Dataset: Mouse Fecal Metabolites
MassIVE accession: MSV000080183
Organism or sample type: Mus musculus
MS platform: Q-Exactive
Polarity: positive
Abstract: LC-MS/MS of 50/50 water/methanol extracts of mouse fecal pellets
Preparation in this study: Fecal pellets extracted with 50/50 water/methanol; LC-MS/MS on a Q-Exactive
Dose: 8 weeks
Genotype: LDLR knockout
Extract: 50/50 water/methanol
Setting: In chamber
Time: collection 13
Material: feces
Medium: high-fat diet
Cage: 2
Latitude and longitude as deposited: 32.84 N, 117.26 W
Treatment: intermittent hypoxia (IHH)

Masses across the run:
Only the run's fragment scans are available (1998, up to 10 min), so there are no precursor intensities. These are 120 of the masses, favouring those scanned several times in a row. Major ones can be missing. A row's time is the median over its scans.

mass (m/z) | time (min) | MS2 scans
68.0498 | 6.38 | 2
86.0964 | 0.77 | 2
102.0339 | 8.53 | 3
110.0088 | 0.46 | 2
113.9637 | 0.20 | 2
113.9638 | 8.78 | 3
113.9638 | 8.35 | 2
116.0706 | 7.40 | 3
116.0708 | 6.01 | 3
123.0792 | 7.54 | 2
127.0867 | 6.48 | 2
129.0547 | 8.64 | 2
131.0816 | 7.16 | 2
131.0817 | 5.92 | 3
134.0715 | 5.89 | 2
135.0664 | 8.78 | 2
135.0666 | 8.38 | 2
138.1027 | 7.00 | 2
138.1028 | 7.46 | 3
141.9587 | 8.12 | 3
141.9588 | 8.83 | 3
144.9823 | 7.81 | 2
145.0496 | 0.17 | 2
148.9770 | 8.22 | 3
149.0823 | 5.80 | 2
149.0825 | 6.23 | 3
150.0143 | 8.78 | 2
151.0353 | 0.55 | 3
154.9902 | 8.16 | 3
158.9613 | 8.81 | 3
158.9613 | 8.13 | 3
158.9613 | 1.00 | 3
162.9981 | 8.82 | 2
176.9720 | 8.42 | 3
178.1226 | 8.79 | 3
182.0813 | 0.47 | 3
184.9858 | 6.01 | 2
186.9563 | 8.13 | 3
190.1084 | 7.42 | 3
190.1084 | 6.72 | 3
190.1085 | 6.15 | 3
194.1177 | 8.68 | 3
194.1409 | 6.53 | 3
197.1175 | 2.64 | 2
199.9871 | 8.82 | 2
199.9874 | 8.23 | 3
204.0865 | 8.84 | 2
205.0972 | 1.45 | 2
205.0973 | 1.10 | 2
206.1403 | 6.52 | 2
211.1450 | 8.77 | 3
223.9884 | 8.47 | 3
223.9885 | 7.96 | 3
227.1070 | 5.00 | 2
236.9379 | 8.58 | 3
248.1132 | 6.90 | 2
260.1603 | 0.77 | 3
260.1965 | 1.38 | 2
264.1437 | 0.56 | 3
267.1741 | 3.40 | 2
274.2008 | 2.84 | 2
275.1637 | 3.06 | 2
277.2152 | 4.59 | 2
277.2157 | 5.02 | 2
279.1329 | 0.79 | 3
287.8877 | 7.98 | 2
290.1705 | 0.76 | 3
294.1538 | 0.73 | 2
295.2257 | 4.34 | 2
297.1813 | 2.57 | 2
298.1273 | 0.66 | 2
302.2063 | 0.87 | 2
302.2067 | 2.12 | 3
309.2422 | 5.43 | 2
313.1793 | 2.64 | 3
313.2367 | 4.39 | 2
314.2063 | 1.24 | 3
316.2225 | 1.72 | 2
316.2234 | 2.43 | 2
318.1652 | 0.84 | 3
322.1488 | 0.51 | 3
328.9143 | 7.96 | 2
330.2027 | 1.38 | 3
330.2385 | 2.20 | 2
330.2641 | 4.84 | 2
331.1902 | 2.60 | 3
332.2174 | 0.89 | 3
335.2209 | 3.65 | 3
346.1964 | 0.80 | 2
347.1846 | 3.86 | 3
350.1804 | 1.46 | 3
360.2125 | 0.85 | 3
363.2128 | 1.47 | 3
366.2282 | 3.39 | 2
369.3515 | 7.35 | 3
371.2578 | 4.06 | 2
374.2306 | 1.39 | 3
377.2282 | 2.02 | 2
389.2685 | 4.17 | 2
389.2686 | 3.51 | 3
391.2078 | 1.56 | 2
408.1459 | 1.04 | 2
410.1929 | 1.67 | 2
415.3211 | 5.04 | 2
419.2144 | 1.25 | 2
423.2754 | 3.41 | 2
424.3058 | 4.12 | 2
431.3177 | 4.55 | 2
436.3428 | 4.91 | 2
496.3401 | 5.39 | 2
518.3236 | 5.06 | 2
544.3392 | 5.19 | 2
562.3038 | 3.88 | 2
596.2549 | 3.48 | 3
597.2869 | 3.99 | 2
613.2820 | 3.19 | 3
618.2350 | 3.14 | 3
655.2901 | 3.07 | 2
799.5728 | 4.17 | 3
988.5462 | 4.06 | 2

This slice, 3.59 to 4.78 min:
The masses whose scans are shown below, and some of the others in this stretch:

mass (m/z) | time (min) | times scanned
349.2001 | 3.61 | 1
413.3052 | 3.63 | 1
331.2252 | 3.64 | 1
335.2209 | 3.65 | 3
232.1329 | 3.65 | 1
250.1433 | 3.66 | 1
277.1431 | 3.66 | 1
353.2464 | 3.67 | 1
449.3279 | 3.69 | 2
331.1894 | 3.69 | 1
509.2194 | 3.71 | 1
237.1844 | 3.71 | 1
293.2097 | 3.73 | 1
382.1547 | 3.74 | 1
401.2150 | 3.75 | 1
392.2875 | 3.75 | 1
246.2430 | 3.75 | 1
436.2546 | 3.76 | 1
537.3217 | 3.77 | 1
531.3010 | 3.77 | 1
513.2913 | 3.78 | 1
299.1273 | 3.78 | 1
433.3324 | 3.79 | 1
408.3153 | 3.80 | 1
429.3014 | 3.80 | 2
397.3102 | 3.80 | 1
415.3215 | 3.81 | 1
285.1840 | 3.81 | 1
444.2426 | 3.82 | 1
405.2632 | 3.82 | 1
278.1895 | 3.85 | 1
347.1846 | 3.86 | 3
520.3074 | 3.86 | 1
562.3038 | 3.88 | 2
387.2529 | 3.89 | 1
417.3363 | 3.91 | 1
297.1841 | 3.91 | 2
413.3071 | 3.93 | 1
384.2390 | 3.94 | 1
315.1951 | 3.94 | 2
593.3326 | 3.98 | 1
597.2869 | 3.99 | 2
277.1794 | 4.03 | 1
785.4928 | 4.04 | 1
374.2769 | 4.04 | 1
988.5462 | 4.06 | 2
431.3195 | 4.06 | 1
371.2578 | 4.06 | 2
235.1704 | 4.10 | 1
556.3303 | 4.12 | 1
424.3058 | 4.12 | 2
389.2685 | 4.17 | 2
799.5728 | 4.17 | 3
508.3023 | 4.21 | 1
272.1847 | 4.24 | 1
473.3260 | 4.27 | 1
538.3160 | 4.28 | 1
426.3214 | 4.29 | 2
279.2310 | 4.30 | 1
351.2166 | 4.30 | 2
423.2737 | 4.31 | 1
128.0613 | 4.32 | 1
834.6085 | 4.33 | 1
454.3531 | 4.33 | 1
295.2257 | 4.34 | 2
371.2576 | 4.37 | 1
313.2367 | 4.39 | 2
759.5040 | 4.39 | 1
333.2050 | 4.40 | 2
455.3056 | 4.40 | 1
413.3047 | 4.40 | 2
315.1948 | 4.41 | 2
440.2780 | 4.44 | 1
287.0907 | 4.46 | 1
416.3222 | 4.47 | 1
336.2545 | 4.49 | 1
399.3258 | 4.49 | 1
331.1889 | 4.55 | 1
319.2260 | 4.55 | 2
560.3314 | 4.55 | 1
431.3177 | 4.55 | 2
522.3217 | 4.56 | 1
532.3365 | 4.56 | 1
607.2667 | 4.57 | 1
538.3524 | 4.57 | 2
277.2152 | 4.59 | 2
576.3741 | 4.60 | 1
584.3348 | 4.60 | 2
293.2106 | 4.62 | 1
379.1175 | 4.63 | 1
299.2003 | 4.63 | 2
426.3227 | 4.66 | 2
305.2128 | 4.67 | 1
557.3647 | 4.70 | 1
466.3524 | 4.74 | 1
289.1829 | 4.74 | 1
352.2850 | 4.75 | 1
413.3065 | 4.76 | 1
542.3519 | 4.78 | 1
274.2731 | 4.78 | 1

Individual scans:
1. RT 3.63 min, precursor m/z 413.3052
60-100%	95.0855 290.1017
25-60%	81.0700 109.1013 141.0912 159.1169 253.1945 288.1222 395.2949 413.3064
Ion formula C27H41O3+; adduct and structure open. Class: Steroids and steroid derivatives.
Peak formulas, by exact mass: 81.0700: C6H9+ | 95.0855: C7H11+ | 109.1013: C8H13+ | 141.0912: C8H13O2+ | 159.1169: C12H15+ | 253.1945: C19H25+ | 395.2949: C27H39O2+ loss of H2O | 413.3064: precursor

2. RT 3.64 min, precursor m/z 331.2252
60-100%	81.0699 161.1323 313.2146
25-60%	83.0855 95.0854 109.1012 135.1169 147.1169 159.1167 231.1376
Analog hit: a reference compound | CC(CC(=O)O)C1CCC2C3CC(O)C4CC(O)CCC4(C)C3CCC12C | [M+H-H2O]+ | delta -30.0470 | -C2H6. (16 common, 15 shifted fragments) That gives C21H31O3+. The formula is firmer than the structure.
Peak formulas, by exact mass: 95.0854: C7H11+ | 109.1012: C8H13+ | 135.1169: C10H15+ | 147.1169: C11H15+ | 159.1167: C12H15+ | 161.1323: C12H17+ | 231.1376: C15H19O2+ | 313.2146: C21H29O2+ loss of H2O

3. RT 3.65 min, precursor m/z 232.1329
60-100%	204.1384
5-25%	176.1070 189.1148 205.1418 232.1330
Ion formula C14H18NO2+; adduct and structure open.
Peak formulas, by exact mass: 176.1070: C11H14NO+ loss of C3H4O | 204.1384: C13H18NO+ loss of CO | 232.1330: precursor

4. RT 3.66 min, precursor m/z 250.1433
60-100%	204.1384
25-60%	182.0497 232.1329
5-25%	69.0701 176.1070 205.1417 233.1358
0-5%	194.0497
Ion formula C14H20NO3+; adduct and structure open.
Peak formulas, by exact mass: 69.0701: C5H9+ | 176.1070: C11H14NO+ loss of C3H6O2 | 204.1384: C13H18NO+ loss of CH2O2 | 232.1329: C14H18NO2+ loss of H2O

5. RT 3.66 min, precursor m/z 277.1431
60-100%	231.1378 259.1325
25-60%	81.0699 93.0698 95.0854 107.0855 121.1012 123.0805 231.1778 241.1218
Ion formula C16H21O4+; adduct and structure open.
Chance of each structure: CC1=C(C)C(=O)C(CCC2(C)CCC(=O)O2)=C(C)C1=O as [M+H]+ (17%) | Tocopheronic acid, CC1=C(C)C(=O)C(CCC(C)(O)CCC(=O)O)=C(C)C1=O as [M+H-H2O]+ (11%) | CC(=CCC1=C(C)C(=O)C(C)=C(C)C1=O)CCC(=O)O as [M+H]+ (9%) | none of these (63%)
Peak formulas, by exact mass: 81.0699: C6H9+ | 93.0698: C7H9+ | 95.0854: C7H11+ | 107.0855: C8H11+ | 121.1012: C9H13+ | 123.0805: C8H11O+ | 231.1378: C15H19O2+ loss of CH2O2 | 241.1218: C16H17O2+ loss of 2 H2O | 259.1325: C16H19O3+ loss of H2O

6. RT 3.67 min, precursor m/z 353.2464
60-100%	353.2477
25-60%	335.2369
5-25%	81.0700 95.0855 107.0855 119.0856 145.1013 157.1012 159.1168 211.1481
Ion formula probably C24H33O2+.
Peak formulas, by exact mass: 81.0700: C6H9+ | 95.0855: C7H11+ | 107.0855: C8H11+ | 119.0856: C9H11+ | 145.1013: C11H13+ | 157.1012: C12H13+ | 159.1168: C12H15+ | 211.1481: C16H19+ | 335.2369: C24H31O+ loss of H2O | 353.2477: precursor

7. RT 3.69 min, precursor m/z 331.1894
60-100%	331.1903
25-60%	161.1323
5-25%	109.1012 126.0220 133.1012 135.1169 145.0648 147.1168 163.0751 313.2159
Ion formula C20H27O4+; adduct and structure open.
Peak formulas, by exact mass: 109.1012: C8H13+ | 133.1012: C10H13+ | 135.1169: C10H15+ | 145.0648: C10H9O+ | 147.1168: C11H15+ | 161.1323: C12H17+ | 163.0751: C10H11O2+ | 331.1903: precursor

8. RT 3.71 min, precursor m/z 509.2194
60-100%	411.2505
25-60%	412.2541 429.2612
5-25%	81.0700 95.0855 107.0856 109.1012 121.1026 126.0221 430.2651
Likely formula C24H38O8S ([M+Na]+, ion C24H38NaO8S+).
Chance of each structure for C24H38O8S [M+Na]+: CC(CCC(=O)O)C1CCC2C3C(OS(=O)(=O)O)CC4CC(=O)CCC4(C)C3CC(O)C12C (7%) | CC(CCC(=O)O)C1CCC2C3C(O)CC4CC(OS(=O)(=O)O)CCC4(C)C3CC(=O)C12C (in silico) (4%) | none of these (89%)
Peak formulas, by exact mass: 81.0700: C6H9+ | 95.0855: C7H11+ | 107.0856: C8H11+ | 109.1012: C8H13+ | 411.2505: C24H36NaO4+ loss of H2O4S | 429.2612: C24H38NaO5+ loss of SO3

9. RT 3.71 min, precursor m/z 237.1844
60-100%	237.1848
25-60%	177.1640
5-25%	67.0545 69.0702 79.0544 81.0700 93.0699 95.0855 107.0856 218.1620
Likely formula C15H24O2 ([M+H]+, ion C15H25O2+).
Peak formulas, by exact mass: 67.0545: C5H7+ | 69.0702: C5H9+ | 79.0544: C6H7+ | 81.0700: C6H9+ | 93.0699: C7H9+ | 95.0855: C7H11+ | 107.0856: C8H11+ | 177.1640: C13H21+ loss of C2H4O2 | 237.1848: precursor

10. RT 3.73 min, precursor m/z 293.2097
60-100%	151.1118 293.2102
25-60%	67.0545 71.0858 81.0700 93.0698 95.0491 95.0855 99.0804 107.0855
Ion formula C18H29O3+; adduct and structure open.
Peak formulas, by exact mass: 67.0545: C5H7+ | 71.0858: C5H11+ | 81.0700: C6H9+ | 93.0698: C7H9+ | 95.0491: C6H7O+ | 95.0855: C7H11+ | 99.0804: C6H11O+ | 107.0855: C8H11+ | 151.1118: C10H15O+ | 293.2102: precursor

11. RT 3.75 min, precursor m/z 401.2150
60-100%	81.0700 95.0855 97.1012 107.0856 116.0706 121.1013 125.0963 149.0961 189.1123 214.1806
Fragments with one fitting formula: 121.1013 C9H13+, 116.0706 C5H10NO2+, 107.0856 C8H11+, 97.1012 C7H13+, 95.0855 C7H11+, 81.0700 C6H9+. No confident formula. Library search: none.

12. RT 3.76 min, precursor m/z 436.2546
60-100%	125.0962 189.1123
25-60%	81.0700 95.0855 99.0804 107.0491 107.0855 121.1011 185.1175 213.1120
Ion formula C20H38NO9+; adduct and structure open. A better scan would help confirm this.
Peak formulas, by exact mass: 81.0700: C6H9+ | 95.0855: C7H11+ | 99.0804: C6H11O+ | 107.0491: C7H7O+ | 107.0855: C8H11+ | 121.1011: C9H13+ | 125.0962: C8H13O+ | 185.1175: C10H17O3+ | 189.1123: C9H17O4+ | 213.1120: C11H17O4+

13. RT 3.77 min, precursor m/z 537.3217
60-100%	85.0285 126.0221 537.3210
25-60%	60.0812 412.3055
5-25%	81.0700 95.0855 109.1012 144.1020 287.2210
Likely formula C25H48N2O8S ([M+H]+, ion C25H49N2O8S+).
Chance of each structure for C25H48N2O8S [M+H]+: C[N+](C)(C)CC(CC(=O)[O-])OC(=O)CCCCCCCCCCCCCCC(=O)NCCS(=O)(=O)O (in silico) (21%) | none of these (79%)
Peak formulas, by exact mass: 60.0812: C3H10N+ | 81.0700: C6H9+ | 85.0285: C4H5O2+ | 95.0855: C7H11+ | 109.1012: C8H13+ | 126.0221: C2H8NO3S+ | 144.1020: C7H14NO2+ | 287.2210: C16H31O4+ | 412.3055: C23H42NO5+ | 537.3210: precursor

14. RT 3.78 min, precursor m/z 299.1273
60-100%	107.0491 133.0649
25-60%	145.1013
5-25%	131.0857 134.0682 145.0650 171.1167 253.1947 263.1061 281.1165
Formula C18H18O4, ion [M+H]+. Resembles Enterolactone (O=C1OCC(Cc2cccc(O)c2)C1Cc1cccc(O)c1) but not peak for peak; possibly an isomer.
Peak formulas, by exact mass: 107.0491: C7H7O+ | 133.0649: C9H9O+ | 145.0650: C10H9O+ | 263.1061: C18H15O2+ loss of 2 H2O | 281.1165: C18H17O3+ loss of H2O

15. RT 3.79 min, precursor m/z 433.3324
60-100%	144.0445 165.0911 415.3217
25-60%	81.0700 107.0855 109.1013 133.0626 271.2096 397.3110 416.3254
Ion formula C27H45O4+; adduct and structure open.
Peak formulas, by exact mass: 81.0700: C6H9+ | 107.0855: C8H11+ | 109.1013: C8H13+ | 165.0911: C10H13O2+ | 397.3110: C27H41O2+ loss of 2 H2O | 415.3217: C27H43O3+ loss of H2O

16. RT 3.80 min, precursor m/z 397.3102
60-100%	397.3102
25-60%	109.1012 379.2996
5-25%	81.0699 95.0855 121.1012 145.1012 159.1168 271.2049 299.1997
Ion formula C27H41O2+; adduct and structure open.
Peak formulas, by exact mass: 81.0699: C6H9+ | 95.0855: C7H11+ | 109.1012: C8H13+ | 121.1012: C9H13+ | 145.1012: C11H13+ | 159.1168: C12H15+ | 271.2049: C19H27O+ | 299.1997: C20H27O2+ loss of C7H14 | 379.2996: C27H39O+ loss of H2O | 397.3102: precursor

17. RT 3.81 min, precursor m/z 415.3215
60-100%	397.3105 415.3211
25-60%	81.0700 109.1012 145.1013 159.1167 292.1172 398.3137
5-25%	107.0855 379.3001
Ion formula C27H43O3+; adduct and structure open.
Peak formulas, by exact mass: 81.0700: C6H9+ | 107.0855: C8H11+ | 109.1012: C8H13+ | 145.1013: C11H13+ | 159.1167: C12H15+ | 379.3001: C27H39O+ loss of 2 H2O | 397.3105: C27H41O2+ loss of H2O | 415.3211: precursor

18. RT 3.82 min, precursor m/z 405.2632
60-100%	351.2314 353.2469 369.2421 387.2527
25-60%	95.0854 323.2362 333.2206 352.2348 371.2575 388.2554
Ion formula C24H37O5+; adduct and structure open.
Chance of each structure: 7beta-hydroxy-3,12-dioxo-5beta-cholan-24-oate, CC(CCC(=O)O)C1CCC2C3C(O)CC4CC(=O)CCC4(C)C3CC(=O)C12C as [M+H]+ (11%) | CC(CCC(=O)O)C1CCC2C3C(O)CC4CC(O)CCC4(C)C3C(O)C(=O)C12C as [M+H-H2O]+ (3%) | none of these (86%)
Peak formulas, by exact mass: 95.0854: C7H11+ | 323.2362: C23H31O+ | 333.2206: C24H29O+ | 351.2314: C24H31O2+ loss of 3 H2O | 369.2421: C24H33O3+ loss of 2 H2O | 387.2527: C24H35O4+ loss of H2O

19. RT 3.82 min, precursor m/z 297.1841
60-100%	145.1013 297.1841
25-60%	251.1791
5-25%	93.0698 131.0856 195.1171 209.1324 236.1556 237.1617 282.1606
Ion formula C20H25O2+; adduct and structure open.
Peak formulas, by exact mass: 93.0698: C7H9+ | 131.0856: C10H11+ | 145.1013: C11H13+ | 195.1171: C15H15+ | 209.1324: C16H17+ loss of C4H8O2 | 236.1556: C18H20+• | 251.1791: C19H23+ loss of CH2O2 | 282.1606: C19H22O2+• | 297.1841: precursor

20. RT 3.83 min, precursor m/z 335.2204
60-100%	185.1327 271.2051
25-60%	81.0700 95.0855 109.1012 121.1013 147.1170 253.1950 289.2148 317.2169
Ion formula C20H31O4+; adduct and structure open.
Peak formulas, by exact mass: 81.0700: C6H9+ | 95.0855: C7H11+ | 109.1012: C8H13+ | 121.1013: C9H13+ | 147.1170: C11H15+ | 185.1327: C14H17+ | 253.1950: C19H25+ | 271.2051: C19H27O+ loss of CH2O2 + H2O | 289.2148: C19H29O2+ loss of CH2O2

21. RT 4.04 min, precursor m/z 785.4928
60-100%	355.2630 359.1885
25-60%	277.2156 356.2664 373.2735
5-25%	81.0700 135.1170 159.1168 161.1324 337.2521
Fragments with one fitting formula: 161.1324 C12H17+, 159.1168 C12H15+, 135.1170 C10H15+, 81.0700 C6H9+. No confident formula. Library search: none.

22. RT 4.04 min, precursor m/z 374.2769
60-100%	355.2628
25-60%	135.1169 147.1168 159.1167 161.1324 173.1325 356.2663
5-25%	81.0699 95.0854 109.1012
Precursor loses H2O to 356.2663. Fragments with one fitting formula: 173.1325 C13H17+, 161.1324 C12H17+, 159.1167 C12H15+, 147.1168 C11H15+, 135.1169 C10H15+, 109.1012 C8H13+, 95.0854 C7H11+, 81.0699 C6H9+. No confident formula. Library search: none.

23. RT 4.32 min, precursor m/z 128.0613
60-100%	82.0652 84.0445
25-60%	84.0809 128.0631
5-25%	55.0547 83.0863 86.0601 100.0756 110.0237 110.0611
No confident formula. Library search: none.

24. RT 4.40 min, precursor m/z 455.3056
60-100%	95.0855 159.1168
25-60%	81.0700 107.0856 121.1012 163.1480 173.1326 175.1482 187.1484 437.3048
Fragments with one fitting formula: 173.1326 C13H17+, 163.1480 C12H19+, 159.1168 C12H15+, 121.1012 C9H13+, 107.0856 C8H11+, 95.0855 C7H11+, 81.0700 C6H9+. Ranked ion formulas (unconfirmed): C31H39N2O+ 0.13. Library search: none.

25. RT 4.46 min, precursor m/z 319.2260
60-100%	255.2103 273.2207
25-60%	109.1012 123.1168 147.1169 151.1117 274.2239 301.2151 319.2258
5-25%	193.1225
Ion formula C20H31O3+; adduct and structure open.
Peak formulas, by exact mass: 109.1012: C8H13+ | 123.1168: C9H15+ | 147.1169: C11H15+ | 151.1117: C10H15O+ | 193.1225: C12H17O2+ | 255.2103: C19H27+ loss of CH2O2 + H2O | 273.2207: C19H29O+ loss of CH2O2 | 301.2151: C20H29O2+ loss of H2O | 319.2258: precursor

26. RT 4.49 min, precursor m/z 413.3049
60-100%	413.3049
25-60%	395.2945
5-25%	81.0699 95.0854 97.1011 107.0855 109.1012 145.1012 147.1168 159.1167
Ion formula C27H41O3+; adduct and structure open.
Peak formulas, by exact mass: 81.0699: C6H9+ | 95.0854: C7H11+ | 97.1011: C7H13+ | 107.0855: C8H11+ | 109.1012: C8H13+ | 145.1012: C11H13+ | 147.1168: C11H15+ | 159.1167: C12H15+ | 395.2945: C27H39O2+ loss of H2O | 413.3049: precursor

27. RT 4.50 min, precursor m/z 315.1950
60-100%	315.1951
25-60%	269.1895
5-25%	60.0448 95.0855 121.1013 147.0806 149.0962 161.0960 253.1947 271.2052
Ion formula C20H27O3+; adduct and structure open.
Peak formulas, by exact mass: 95.0855: C7H11+ | 121.1013: C9H13+ | 147.0806: C10H11O+ | 149.0962: C10H13O+ | 161.0960: C11H13O+ | 253.1947: C19H25+ loss of CH2O3 | 269.1895: C19H25O+ loss of CH2O2 | 271.2052: C19H27O+ loss of CO2 | 315.1951: precursor

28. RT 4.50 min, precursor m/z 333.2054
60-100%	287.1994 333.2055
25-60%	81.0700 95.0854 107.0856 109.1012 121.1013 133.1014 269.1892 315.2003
Likely formula C20H28O4 ([M+H]+, ion C20H29O4+).
Peak formulas, by exact mass: 81.0700: C6H9+ | 95.0854: C7H11+ | 107.0856: C8H11+ | 109.1012: C8H13+ | 121.1013: C9H13+ | 133.1014: C10H13+ | 269.1892: C19H25O+ loss of CH2O2 + H2O | 287.1994: C19H27O2+ loss of CH2O2 | 333.2055: precursor

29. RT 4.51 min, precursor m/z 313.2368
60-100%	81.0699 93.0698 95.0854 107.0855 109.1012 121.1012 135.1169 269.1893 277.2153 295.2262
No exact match. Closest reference: FA 18:2;O3 ([M+H-H2O]+ 311.2217), shifted by +2.0157 (+H2). 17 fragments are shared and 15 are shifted. Ion formula C18H33O4+. Treat the relationship as a lead only.
Peak formulas, by exact mass: 81.0699: C6H9+ | 93.0698: C7H9+ | 95.0854: C7H11+ | 107.0855: C8H11+ | 109.1012: C8H13+ | 121.1012: C9H13+ | 135.1169: C10H15+ | 277.2153: C18H29O2+ loss of 2 H2O | 295.2262: C18H31O3+ loss of H2O

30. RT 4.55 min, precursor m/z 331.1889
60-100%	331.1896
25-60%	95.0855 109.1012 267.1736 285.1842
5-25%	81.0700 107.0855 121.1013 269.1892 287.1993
Ion formula C20H27O4+; adduct and structure open.
Peak formulas, by exact mass: 81.0700: C6H9+ | 95.0855: C7H11+ | 107.0855: C8H11+ | 109.1012: C8H13+ | 121.1013: C9H13+ | 267.1736: C19H23O+ loss of CH2O2 + H2O | 269.1892: C19H25O+ loss of CH2O3 | 285.1842: C19H25O2+ loss of CH2O2 | 287.1993: C19H27O2+ loss of CO2 | 331.1896: precursor

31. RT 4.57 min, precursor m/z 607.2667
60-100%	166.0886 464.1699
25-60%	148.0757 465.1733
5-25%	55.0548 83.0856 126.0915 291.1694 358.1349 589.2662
Fragments with one fitting formula: 83.0856 C6H11+, 55.0548 C4H7+. No confident formula. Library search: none.

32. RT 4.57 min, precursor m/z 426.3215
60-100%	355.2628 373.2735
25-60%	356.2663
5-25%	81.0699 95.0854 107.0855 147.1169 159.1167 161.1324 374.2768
[M+NH4]+ of C24H40O5: cholic acid, CC(CCC(=O)O)C1CCC2C3C(O)CC4CC(O)CCC4(C)C3CC(O)C12C, or an isomer much like it.
Chance of each structure for C24H40O5 [M+NH4]+: cholic acid, CC(CCC(=O)O)C1CCC2C3C(O)CC4CC(O)CCC4(C)C3CC(O)C12C (44%) | Muricholic acid, CC(CCC(=O)O)C1CCC2C3C(O)C(O)C4CC(O)CCC4(C)C3CCC12C (10%) | CC(CCC(=O)O)C1C(O)CC2C3C(O)CC4CCCCC4(C)C3CC(O)C21C (7%) | CC(CCC(=O)O)C1CC(O)C2C3CCC4CC(O)CCC4(C)C3C(O)CC12C (5%) | 1,3,12-Trihydroxycholan-24-oic acid, CC(CCC(=O)O)C1CCC2C3CCC4CC(O)CC(O)C4(C)C3CC(O)C12C (4%) | none of these (30%)
Peak formulas, by exact mass: 81.0699: C6H9+ | 95.0854: C7H11+ | 107.0855: C8H11+ | 147.1169: C11H15+ | 159.1167: C12H15+ | 161.1324: C12H17+ | 355.2628: C24H35O2+ | 373.2735: C24H37O3+ loss of 2 H2O + NH3

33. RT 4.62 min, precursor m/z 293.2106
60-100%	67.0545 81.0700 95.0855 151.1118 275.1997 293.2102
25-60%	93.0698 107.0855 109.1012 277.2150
Ion formula C18H29O3+; adduct and structure open.
Peak formulas, by exact mass: 67.0545: C5H7+ | 81.0700: C6H9+ | 93.0698: C7H9+ | 95.0855: C7H11+ | 107.0855: C8H11+ | 109.1012: C8H13+ | 151.1118: C10H15O+ | 275.1997: C18H27O2+ loss of H2O | 293.2102: precursor

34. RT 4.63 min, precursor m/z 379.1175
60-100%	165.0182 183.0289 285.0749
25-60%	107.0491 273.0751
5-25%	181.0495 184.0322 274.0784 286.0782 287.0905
Likely formula C22H18O6 ([M+H]+, ion C22H19O6+).
Chance of each structure for C22H18O6 [M+H]+: Phelligrin A, O=C1CC(c2ccc(O)cc2)Oc2cc(O)c(Cc3ccccc3O)c(O)c21 (13%) | O=C1CC(c2ccc(O)cc2)Oc2c(Cc3ccccc3O)c(O)cc(O)c21 (in silico) (4%) | none of these (83%)
Peak formulas, by exact mass: 107.0491: C7H7O+ | 165.0182: C8H5O4+ | 181.0495: C9H9O4+ | 183.0289: C8H7O5+ | 273.0751: C15H13O5+ | 285.0749: C16H13O5+ loss of C6H6O | 287.0905: C16H15O5+ loss of C6H4O

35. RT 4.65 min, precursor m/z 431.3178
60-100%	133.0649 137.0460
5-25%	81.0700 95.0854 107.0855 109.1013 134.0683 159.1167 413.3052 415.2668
Ion formula C27H43O4+; adduct and structure open.
Peak formulas, by exact mass: 81.0700: C6H9+ | 95.0854: C7H11+ | 107.0855: C8H11+ | 109.1013: C8H13+ | 133.0649: C9H9O+ | 159.1167: C12H15+ | 413.3052: C27H41O3+ loss of H2O

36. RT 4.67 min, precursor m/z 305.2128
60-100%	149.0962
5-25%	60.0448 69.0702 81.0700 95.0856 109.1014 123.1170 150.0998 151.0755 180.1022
Ion formula probably C19H29O3+.
Peak formulas, by exact mass: 69.0702: C5H9+ | 81.0700: C6H9+ | 95.0856: C7H11+ | 109.1014: C8H13+ | 123.1170: C9H15+ | 149.0962: C10H13O+ | 151.0755: C9H11O2+

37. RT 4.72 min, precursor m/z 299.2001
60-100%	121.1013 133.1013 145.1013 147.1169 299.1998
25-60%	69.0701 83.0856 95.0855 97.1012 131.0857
Ion formula C20H27O2+; adduct and structure open.
Peak formulas, by exact mass: 69.0701: C5H9+ | 83.0856: C6H11+ | 95.0855: C7H11+ | 97.1012: C7H13+ | 121.1013: C9H13+ | 131.0857: C10H11+ | 133.1013: C10H13+ | 145.1013: C11H13+ | 147.1169: C11H15+ | 299.1998: precursor

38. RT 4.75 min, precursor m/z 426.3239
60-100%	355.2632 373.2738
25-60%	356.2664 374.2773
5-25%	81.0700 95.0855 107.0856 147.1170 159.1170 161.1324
[M+NH4]+ of C24H40O5: cholic acid, CC(CCC(=O)O)C1CCC2C3C(O)CC4CC(O)CCC4(C)C3CC(O)C12C, or an isomer much like it.
Chance of each structure for C24H40O5 [M+NH4]+: cholic acid, CC(CCC(=O)O)C1CCC2C3C(O)CC4CC(O)CCC4(C)C3CC(O)C12C (44%) | Muricholic acid, CC(CCC(=O)O)C1CCC2C3C(O)C(O)C4CC(O)CCC4(C)C3CCC12C (10%) | CC(CCC(=O)O)C1C(O)CC2C3C(O)CC4CCCCC4(C)C3CC(O)C21C (7%) | CC(CCC(=O)O)C1CC(O)C2C3CCC4CC(O)CCC4(C)C3C(O)CC12C (5%) | 1,3,12-Trihydroxycholan-24-oic acid, CC(CCC(=O)O)C1CCC2C3CCC4CC(O)CC(O)C4(C)C3CC(O)C12C (4%) | none of these (30%)
Peak formulas, by exact mass: 81.0700: C6H9+ | 95.0855: C7H11+ | 107.0856: C8H11+ | 147.1170: C11H15+ | 159.1170: C12H15+ | 161.1324: C12H17+ | 355.2632: C24H35O2+ | 373.2738: C24H37O3+ loss of 2 H2O + NH3

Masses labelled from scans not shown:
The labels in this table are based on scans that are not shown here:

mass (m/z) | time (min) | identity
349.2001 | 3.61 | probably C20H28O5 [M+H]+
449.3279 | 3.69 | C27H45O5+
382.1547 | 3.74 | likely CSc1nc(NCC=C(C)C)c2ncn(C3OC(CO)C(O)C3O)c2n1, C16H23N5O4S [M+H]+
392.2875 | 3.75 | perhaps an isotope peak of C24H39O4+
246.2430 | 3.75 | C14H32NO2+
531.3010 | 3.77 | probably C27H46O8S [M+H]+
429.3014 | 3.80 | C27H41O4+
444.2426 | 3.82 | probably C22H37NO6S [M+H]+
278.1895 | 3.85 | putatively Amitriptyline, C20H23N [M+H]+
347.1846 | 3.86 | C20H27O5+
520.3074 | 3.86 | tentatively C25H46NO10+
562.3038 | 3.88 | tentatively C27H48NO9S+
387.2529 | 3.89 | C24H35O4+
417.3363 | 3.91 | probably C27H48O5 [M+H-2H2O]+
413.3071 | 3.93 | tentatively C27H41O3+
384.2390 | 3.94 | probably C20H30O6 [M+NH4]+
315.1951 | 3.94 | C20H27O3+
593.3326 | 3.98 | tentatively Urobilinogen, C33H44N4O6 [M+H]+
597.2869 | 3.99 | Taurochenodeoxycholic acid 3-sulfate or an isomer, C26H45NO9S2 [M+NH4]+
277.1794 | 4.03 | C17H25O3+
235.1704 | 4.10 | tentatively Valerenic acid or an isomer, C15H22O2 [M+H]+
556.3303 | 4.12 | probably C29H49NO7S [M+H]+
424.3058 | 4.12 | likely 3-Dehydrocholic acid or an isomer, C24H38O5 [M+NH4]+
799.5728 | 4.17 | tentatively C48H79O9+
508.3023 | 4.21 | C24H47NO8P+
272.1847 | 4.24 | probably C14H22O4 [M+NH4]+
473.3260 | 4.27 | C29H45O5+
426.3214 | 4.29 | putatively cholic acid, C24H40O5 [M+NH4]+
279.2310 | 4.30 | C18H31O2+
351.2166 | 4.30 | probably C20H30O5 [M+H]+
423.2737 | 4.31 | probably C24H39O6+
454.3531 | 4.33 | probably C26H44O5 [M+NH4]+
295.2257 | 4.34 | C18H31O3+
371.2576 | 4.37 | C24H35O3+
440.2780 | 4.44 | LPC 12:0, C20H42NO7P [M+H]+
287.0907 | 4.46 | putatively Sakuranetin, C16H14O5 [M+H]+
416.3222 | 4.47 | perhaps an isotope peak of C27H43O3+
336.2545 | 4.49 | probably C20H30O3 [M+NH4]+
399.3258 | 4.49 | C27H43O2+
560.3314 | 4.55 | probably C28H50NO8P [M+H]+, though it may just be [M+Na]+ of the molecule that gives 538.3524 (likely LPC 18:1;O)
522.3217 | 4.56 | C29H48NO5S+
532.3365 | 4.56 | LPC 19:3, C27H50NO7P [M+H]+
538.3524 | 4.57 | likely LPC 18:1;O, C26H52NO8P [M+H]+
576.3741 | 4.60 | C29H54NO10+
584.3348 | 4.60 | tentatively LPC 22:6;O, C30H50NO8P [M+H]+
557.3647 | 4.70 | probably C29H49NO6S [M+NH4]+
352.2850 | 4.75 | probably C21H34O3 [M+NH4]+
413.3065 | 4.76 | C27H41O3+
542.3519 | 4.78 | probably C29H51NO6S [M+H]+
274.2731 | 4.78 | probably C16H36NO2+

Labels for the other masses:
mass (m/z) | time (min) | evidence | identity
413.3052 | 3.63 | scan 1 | C27H41O3+
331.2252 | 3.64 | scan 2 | C21H31O3+
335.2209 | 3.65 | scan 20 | C20H31O4+
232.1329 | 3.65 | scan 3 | C14H18NO2+
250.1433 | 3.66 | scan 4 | C14H20NO3+
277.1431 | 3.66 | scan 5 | C16H21O4+
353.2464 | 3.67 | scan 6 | tentatively C24H33O2+
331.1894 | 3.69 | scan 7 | C20H27O4+
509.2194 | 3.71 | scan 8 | probably C24H38O8S [M+Na]+
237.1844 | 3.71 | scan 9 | probably C15H24O2 [M+H]+
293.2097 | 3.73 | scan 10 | C18H29O3+
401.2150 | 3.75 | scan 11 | unassigned
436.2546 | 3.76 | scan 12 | probably C20H38NO9+
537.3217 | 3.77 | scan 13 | probably C25H48N2O8S [M+H]+
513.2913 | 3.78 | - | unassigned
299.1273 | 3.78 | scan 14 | tentatively Enterolactone or an isomer, C18H18O4 [M+H]+
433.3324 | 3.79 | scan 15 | C27H45O4+
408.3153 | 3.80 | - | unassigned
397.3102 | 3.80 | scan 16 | C27H41O2+
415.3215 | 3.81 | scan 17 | C27H43O3+
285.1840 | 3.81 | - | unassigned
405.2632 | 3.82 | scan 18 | C24H37O5+
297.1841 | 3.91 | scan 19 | C20H25O2+
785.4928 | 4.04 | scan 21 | unassigned
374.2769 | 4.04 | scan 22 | unassigned
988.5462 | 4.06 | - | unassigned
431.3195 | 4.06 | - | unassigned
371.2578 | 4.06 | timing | probably [M+H-2H2O]+ of the molecule that gives 424.3058 (likely 3-Dehydrocholic acid or an isomer)
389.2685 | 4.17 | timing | probably [M+H-H2O]+ of the molecule that gives 424.3058 (likely 3-Dehydrocholic acid or an isomer)
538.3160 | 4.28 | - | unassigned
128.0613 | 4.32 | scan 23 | unassigned
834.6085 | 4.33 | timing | probably [2M+NH4]+ of the molecule that gives 426.3214 (putatively cholic acid)
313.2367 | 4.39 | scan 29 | C18H33O4+
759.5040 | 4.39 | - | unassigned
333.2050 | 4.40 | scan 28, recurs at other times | probably C20H28O4 [M+H]+ (perhaps background, or a peak's tail)
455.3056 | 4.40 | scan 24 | unassigned
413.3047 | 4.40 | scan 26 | C27H41O3+
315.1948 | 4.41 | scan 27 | C20H27O3+
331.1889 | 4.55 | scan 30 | C20H27O4+
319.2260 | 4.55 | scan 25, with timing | probably [M+H]+ of the molecule that gives 336.2545 (C20H30O3)
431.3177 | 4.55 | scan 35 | C27H43O4+
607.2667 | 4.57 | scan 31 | unassigned
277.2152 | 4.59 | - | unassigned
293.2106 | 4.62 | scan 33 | C18H29O3+
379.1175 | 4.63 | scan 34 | probably C22H18O6 [M+H]+
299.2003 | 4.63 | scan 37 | C20H27O2+
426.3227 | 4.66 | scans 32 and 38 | cholic acid or an isomer, C24H40O5 [M+NH4]+
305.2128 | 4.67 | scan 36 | tentatively C19H29O3+
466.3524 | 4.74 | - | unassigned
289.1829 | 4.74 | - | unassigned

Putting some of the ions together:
- At 4.12 min, 3 masses probably come from one molecule, likely 3-Dehydrocholic acid or an isomer (C24H38O5): 424.3058 [M+NH4]+, 389.2685 [M+H-H2O]+ and 371.2578 [M+H-2H2O]+.
- At 4.29 min, 2 masses probably come from one molecule, putatively cholic acid (C24H40O5): 426.3214 [M+NH4]+ and 834.6085 [2M+NH4]+.
- At 4.49 min, 2 masses probably come from one molecule, C20H30O3: 336.2545 [M+NH4]+ and 319.2260 [M+H]+.